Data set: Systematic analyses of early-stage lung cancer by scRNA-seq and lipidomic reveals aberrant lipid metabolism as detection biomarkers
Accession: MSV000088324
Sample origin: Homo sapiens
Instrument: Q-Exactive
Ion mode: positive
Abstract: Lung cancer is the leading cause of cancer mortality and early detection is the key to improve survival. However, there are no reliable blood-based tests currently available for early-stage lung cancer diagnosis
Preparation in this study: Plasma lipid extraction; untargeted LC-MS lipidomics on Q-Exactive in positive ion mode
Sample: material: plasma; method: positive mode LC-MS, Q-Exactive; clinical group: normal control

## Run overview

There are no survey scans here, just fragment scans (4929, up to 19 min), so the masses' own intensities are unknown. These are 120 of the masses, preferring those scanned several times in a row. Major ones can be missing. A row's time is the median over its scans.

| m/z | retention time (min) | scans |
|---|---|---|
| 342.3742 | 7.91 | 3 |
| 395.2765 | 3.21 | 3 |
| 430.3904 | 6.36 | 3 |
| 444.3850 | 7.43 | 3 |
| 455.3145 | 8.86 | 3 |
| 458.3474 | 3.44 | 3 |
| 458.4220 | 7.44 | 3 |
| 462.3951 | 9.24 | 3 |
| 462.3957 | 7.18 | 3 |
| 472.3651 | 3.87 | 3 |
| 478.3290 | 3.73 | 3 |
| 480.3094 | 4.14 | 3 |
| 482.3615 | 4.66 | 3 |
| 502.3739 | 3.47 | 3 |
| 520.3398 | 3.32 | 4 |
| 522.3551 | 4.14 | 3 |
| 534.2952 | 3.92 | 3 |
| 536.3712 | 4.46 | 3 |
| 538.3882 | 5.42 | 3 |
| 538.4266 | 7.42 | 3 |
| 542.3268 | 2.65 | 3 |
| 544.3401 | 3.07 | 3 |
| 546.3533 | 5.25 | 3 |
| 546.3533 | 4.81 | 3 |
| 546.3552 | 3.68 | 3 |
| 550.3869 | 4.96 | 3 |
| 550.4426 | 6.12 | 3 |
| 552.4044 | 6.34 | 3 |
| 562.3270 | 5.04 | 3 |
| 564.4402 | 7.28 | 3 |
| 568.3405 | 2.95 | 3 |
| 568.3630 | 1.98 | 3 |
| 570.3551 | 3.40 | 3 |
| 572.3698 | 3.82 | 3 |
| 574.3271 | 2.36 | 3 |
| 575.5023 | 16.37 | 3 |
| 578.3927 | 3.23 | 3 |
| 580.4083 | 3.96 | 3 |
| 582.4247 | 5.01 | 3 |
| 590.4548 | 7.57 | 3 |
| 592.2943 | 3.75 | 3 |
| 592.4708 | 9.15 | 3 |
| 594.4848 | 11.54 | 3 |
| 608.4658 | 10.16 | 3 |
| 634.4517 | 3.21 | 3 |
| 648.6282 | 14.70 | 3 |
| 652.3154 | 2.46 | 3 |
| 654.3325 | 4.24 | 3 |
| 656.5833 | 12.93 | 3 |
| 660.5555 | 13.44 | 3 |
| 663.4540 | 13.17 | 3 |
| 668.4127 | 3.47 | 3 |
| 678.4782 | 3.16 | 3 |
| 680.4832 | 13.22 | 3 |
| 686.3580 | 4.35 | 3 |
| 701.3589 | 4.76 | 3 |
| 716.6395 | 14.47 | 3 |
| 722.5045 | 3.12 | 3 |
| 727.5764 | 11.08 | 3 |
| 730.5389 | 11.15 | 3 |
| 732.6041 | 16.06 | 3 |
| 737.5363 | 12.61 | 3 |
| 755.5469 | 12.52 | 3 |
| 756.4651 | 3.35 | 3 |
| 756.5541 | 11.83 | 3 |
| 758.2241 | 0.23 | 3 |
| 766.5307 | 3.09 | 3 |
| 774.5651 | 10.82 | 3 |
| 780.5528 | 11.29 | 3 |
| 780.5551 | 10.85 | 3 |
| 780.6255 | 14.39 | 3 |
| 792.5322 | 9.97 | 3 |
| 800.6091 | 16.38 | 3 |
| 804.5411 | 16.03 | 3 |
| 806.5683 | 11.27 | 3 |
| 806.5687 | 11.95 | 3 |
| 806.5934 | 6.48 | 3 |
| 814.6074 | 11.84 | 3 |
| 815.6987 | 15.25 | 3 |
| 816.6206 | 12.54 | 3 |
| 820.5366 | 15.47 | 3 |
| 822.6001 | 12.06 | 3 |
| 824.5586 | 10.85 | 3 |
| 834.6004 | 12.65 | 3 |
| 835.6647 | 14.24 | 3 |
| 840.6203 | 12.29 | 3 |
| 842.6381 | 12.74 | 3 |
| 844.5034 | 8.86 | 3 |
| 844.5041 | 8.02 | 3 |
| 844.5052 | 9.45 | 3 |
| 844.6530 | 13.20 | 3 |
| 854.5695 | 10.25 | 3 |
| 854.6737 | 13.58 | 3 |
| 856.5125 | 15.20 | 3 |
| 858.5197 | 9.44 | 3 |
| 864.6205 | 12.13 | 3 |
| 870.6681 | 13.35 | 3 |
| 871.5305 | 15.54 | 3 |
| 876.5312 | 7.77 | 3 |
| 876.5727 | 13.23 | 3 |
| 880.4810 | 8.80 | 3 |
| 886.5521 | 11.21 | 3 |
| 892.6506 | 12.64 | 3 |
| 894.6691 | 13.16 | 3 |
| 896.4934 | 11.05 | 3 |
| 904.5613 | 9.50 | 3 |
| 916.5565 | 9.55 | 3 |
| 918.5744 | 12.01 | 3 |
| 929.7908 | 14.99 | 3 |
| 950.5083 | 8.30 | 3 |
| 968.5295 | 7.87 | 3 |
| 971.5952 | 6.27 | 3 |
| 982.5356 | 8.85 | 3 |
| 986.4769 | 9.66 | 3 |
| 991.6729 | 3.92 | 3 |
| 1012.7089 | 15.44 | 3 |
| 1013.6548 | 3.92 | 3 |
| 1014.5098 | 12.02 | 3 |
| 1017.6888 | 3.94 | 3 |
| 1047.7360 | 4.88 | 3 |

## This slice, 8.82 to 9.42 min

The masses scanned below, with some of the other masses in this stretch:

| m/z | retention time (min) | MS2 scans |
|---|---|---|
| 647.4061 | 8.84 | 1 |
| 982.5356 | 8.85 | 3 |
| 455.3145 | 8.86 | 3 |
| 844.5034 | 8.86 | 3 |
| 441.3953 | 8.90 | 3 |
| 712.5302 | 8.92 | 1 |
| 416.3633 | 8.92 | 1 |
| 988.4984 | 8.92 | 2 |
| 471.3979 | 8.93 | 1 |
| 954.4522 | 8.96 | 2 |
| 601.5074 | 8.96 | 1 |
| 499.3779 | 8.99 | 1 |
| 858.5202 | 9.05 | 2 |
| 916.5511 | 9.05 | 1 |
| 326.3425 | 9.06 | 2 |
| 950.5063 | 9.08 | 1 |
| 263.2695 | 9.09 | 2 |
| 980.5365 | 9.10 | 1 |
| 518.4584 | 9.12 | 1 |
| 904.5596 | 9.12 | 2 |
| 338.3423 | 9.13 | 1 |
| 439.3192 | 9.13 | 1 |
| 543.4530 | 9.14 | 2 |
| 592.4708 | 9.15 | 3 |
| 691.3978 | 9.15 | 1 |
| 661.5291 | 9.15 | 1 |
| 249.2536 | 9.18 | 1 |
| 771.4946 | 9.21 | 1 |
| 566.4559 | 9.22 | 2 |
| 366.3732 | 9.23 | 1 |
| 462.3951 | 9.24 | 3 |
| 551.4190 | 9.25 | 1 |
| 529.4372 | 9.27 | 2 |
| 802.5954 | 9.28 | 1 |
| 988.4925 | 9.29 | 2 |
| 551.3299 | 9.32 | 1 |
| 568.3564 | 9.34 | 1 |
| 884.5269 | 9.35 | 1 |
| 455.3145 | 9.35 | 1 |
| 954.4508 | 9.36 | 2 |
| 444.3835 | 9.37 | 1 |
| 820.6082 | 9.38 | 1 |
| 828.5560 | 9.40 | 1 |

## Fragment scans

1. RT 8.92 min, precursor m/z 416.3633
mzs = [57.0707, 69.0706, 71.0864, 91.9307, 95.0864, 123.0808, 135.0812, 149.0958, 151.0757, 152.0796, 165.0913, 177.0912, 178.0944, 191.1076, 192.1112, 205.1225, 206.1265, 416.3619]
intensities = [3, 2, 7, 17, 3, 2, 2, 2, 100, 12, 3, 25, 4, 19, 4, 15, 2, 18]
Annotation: By mass alone: 71.0864 C5H11+. Ranked ion formulas (unconfirmed): C26H46N3O+, score 0.22.

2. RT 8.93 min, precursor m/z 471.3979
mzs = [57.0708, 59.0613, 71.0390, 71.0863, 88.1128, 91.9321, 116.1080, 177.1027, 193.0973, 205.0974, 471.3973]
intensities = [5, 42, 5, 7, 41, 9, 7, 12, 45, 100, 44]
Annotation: By mass alone: 88.1128 C5H14N+, 71.0863 C5H11+, 59.0613 C2H7N2+, 57.0708 C4H9+. Ranked ion formulas (unconfirmed): C30H51N2O2+, score 0.15.

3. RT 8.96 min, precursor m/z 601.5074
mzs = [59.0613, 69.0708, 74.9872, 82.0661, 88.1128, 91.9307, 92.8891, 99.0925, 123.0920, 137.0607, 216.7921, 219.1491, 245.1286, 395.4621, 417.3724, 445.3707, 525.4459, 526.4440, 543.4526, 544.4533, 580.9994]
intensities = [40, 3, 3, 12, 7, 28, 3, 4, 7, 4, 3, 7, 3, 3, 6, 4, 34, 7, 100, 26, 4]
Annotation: By mass alone: 88.1128 C5H14N+, 82.0661 C5H8N+, 59.0613 C2H7N2+.

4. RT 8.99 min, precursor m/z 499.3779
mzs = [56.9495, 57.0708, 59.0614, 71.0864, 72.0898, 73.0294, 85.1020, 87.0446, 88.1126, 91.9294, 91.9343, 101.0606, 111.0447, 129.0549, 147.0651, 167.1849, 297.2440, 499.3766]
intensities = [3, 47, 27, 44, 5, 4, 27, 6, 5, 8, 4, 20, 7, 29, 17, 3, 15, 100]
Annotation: By mass alone: 88.1126 C5H14N+, 87.0446 C4H7O2+, 85.1020 C6H13+, 73.0294 C3H5O2+, 71.0864 C5H11+, 59.0614 C2H7N2+, 57.0708 C4H9+.

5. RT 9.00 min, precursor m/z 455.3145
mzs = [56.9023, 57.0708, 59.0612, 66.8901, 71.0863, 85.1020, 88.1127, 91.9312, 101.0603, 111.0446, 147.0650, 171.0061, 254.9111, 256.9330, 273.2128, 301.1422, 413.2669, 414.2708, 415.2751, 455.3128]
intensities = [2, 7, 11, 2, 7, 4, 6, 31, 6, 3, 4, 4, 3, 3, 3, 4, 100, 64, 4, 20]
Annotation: Ion formula probably C27H44NaO4+.

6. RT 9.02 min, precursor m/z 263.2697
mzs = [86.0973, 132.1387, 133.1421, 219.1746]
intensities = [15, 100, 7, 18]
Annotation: Ion formula probably C14H35N2O2+. Estimated probability 0.78.
Annotated peaks: 86.0973 C5H12N+; 132.1387 C7H18NO+

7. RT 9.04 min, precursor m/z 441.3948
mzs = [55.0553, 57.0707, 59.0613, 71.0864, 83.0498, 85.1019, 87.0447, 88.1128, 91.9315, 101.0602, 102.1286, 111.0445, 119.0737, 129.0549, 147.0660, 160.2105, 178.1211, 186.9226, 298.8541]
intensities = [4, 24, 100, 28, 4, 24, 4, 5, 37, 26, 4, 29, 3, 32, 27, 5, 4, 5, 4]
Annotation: C27H53O4+; most likely C27H52O4 as [M+H]+. No structure assigned. Estimated probability 0.89. Class: Fatty Acyls.
Chance of each structure for C27H52O4 [M+H]+: CCCCCCCCCCCCCOC(=O)CCCCC(=O)OCCCCCCCC (in silico) (0.14); not listed (0.86)
Annotated peaks: 55.0553 C4H7+; 57.0707 C4H9+; 71.0864 C5H11+; 83.0498 C5H7O+; 85.1019 C6H13+; 101.0602 C5H9O2+; 111.0445 C6H7O2+; 129.0549 C6H9O3+; 147.0660 C6H11O4+

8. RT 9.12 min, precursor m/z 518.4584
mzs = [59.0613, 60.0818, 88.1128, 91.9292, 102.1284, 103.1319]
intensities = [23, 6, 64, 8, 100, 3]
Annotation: By mass alone: 102.1284 C6H16N+, 88.1128 C5H14N+, 60.0818 C3H10N+, 59.0613 C2H7N2+.

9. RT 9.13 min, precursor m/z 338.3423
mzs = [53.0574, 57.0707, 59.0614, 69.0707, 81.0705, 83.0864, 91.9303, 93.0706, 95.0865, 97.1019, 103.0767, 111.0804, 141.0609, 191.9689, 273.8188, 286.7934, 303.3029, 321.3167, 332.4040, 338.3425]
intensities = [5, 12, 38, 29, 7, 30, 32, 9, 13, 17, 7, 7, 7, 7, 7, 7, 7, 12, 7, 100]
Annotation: The ion is C22H44NO+. Estimated probability 1.00.
Annotated peaks: 57.0707 C4H9+; 69.0707 C5H9+; 81.0705 C6H9+; 83.0864 C6H11+; 93.0706 C7H9+; 95.0865 C7H11+; 97.1019 C7H13+; 111.0804 C7H11O+; 321.3167 C22H41O+; 338.3425 C22H44NO+ (precursor)

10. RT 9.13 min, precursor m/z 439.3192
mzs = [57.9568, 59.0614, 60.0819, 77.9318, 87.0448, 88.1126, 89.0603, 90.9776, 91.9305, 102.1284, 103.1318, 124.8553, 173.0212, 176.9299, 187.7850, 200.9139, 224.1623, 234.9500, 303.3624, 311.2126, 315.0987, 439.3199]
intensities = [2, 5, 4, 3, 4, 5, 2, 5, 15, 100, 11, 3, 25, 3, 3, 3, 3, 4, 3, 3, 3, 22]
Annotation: The ion is C27H44NaO3+. Another ion of the same compound would help confirm this. Some main peaks are unassigned, so the spectrum may be mixed.

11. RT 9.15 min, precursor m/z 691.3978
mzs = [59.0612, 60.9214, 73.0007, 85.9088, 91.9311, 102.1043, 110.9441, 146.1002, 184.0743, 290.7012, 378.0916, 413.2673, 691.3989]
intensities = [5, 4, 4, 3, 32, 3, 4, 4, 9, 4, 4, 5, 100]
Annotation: By mass alone: 102.1043 C4H12N3+, 59.0612 C2H7N2+.

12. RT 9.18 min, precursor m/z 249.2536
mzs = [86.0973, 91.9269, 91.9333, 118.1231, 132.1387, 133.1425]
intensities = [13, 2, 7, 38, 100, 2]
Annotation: By mass alone: 132.1387 C7H18NO+, 118.1231 C6H16NO+.

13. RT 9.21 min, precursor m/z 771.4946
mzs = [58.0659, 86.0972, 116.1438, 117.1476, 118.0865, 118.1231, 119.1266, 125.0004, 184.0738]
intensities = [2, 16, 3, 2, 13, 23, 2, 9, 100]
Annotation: By mass alone: 118.1231 C6H16NO+, 118.0865 C5H12NO2+, 86.0972 C5H12N+.

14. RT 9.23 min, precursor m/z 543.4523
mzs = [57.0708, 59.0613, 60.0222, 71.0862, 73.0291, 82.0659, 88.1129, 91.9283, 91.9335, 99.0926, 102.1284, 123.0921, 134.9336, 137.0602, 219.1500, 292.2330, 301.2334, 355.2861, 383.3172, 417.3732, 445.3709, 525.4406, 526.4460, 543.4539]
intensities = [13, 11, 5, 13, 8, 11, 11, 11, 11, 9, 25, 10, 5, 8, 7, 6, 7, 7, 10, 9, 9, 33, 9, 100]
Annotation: Ion formula probably C34H59N2O3+. Estimated probability 0.61.
Annotated peaks: 57.0708 C4H9+; 59.0613 C2H7N2+; 71.0862 C5H11+; 73.0291 C3H5O2+; 82.0659 C5H8N+; 88.1129 C5H14N+; 99.0926 C5H11N2+; 102.1284 C6H16N+; 123.0921 C7H11N2+; 137.0602 C8H9O2+; 219.1500 C13H19N2O+; 417.3732 C28H49O2+; 445.3709 C29H49O3+; 525.4406 C34H57N2O2+; 543.4539 C34H59N2O3+ (precursor)

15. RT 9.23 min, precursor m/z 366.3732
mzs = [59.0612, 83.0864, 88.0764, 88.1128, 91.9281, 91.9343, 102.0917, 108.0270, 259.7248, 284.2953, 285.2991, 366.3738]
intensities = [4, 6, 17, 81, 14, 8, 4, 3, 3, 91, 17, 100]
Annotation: C24H48NO+; most likely C24H47NO as [M+H]+. No structure assigned. Estimated probability 0.75.
Annotated peaks: 83.0864 C6H11+; 88.0764 C4H10NO+; 88.1128 C5H14N+; 102.0917 C5H12NO+; 284.2953 C18H38NO+; 366.3738 C24H48NO+ (precursor)

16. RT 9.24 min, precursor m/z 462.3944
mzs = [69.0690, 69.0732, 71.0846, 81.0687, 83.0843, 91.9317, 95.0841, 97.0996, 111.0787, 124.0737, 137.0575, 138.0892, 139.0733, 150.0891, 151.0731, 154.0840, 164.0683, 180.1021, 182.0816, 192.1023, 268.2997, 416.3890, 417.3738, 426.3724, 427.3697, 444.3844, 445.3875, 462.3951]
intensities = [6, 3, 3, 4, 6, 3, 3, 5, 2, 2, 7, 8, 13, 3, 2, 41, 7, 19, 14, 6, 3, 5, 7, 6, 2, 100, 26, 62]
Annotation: Precursor loses H2O to 444.3844. By mass alone: 69.0690 C5H9+.

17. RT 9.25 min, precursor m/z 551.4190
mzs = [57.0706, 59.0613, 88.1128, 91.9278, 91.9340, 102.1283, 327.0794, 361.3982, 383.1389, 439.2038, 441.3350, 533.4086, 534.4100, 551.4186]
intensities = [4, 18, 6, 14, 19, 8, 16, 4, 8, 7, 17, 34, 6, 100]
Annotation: Precursor loses H2O to 533.4086. By mass alone: 102.1283 C6H16N+, 88.1128 C5H14N+, 59.0613 C2H7N2+, 57.0706 C4H9+.

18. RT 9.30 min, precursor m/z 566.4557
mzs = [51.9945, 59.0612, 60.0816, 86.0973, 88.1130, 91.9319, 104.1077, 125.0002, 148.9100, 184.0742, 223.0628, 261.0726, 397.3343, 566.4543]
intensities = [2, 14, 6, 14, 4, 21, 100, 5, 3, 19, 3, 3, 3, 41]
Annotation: Likely the lipid PC O-22:0 (C30H64NO6P, [M+H]+). Estimated probability 0.81.
Annotated peaks: 60.0816 C3H10N+; 86.0973 C5H12N+; 88.1130 C5H14N+; 104.1077 C5H14NO+; 125.0002 C2H6O4P+; 566.4543 C30H65NO6P+ (precursor)

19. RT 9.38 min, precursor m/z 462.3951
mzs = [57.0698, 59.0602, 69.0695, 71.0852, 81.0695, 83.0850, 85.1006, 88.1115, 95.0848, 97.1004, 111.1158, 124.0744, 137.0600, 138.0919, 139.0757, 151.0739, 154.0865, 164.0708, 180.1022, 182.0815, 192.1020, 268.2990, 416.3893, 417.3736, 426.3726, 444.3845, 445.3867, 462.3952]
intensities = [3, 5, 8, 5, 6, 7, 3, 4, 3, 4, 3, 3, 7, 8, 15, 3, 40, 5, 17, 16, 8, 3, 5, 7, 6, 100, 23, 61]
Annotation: The ion is C29H52NO3+. Estimated probability 0.92.
Annotated peaks: 69.0695 C5H9+; 71.0852 C5H11+; 81.0695 C6H9+; 83.0850 C6H11+; 137.0600 C8H9O2+; 138.0919 C8H12NO+; 139.0757 C8H11O2+; 154.0865 C8H12NO2+; 164.0708 C9H10NO2+; 180.1022 C10H14NO2+; 182.0815 C9H12NO3+; 192.1020 C11H14NO2+; 416.3893 C28H50NO+; 417.3736 C28H49O2+; 426.3726 C29H48NO+; 444.3845 C29H50NO2+; 462.3952 C29H52NO3+ (precursor)

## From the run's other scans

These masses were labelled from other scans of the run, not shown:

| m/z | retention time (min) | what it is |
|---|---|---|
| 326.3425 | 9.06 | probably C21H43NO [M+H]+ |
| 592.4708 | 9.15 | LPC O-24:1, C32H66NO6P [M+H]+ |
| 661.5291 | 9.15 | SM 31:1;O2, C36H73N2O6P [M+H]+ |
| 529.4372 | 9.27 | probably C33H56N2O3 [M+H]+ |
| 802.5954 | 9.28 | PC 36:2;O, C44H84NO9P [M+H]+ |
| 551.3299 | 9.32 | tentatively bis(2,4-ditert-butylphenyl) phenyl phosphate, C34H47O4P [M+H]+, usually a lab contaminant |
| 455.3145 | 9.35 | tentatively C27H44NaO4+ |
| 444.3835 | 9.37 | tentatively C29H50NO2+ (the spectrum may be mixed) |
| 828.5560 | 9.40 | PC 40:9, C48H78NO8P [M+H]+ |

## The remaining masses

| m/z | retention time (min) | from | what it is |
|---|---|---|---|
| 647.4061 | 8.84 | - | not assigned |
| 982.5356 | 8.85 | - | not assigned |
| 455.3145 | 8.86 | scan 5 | tentatively C27H44NaO4+ |
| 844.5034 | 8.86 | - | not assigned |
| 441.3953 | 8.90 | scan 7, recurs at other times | probably C27H52O4 [M+H]+ (perhaps background, or a peak's tail) |
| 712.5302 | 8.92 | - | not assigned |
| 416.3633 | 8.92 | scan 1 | not assigned |
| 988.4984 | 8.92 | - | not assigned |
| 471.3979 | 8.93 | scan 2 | not assigned |
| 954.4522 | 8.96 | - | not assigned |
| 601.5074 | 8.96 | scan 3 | not assigned |
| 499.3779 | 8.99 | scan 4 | not assigned |
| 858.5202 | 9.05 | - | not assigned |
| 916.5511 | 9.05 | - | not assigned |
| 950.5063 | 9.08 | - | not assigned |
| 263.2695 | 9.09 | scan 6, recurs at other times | tentatively C14H35N2O2+ (perhaps background, or a peak's tail) |
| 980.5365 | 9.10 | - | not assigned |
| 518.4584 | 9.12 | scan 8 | not assigned |
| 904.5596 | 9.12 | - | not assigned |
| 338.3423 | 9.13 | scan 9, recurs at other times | C22H44NO+ (perhaps background, or a peak's tail) |
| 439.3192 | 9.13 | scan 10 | probably C27H44NaO3+ (the spectrum may be mixed) |
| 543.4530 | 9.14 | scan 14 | tentatively C34H59N2O3+ |
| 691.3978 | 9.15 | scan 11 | not assigned |
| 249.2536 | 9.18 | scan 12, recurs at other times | not assigned (perhaps background, or a peak's tail) |
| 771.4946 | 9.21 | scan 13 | not assigned |
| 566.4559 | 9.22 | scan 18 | likely PC O-22:0, C30H64NO6P [M+H]+ |
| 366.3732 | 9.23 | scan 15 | probably C24H47NO [M+H]+ |
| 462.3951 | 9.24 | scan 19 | C29H52NO3+ |
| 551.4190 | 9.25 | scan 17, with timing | probably [M+Na]+ of the molecule that gives 529.4372 (C33H56N2O3) |
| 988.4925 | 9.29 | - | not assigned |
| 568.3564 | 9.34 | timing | probably [M+NH4]+ of the molecule that gives 551.3299 (tentatively bis(2,4-ditert-butylphenyl) phenyl phosphate), usually a lab contaminant |
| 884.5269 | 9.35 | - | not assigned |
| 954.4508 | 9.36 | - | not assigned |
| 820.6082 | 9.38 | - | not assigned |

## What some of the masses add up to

- At 9.27 min, 2 masses probably come from one molecule, C33H56N2O3: 529.4372 [M+H]+ and 551.4190 [M+Na]+.
- At 9.32 min, 2 masses probably come from one molecule, tentatively bis(2,4-ditert-butylphenyl) phenyl phosphate (C34H47O4P), usually a lab contaminant: 551.3299 [M+H]+ and 568.3564 [M+NH4]+.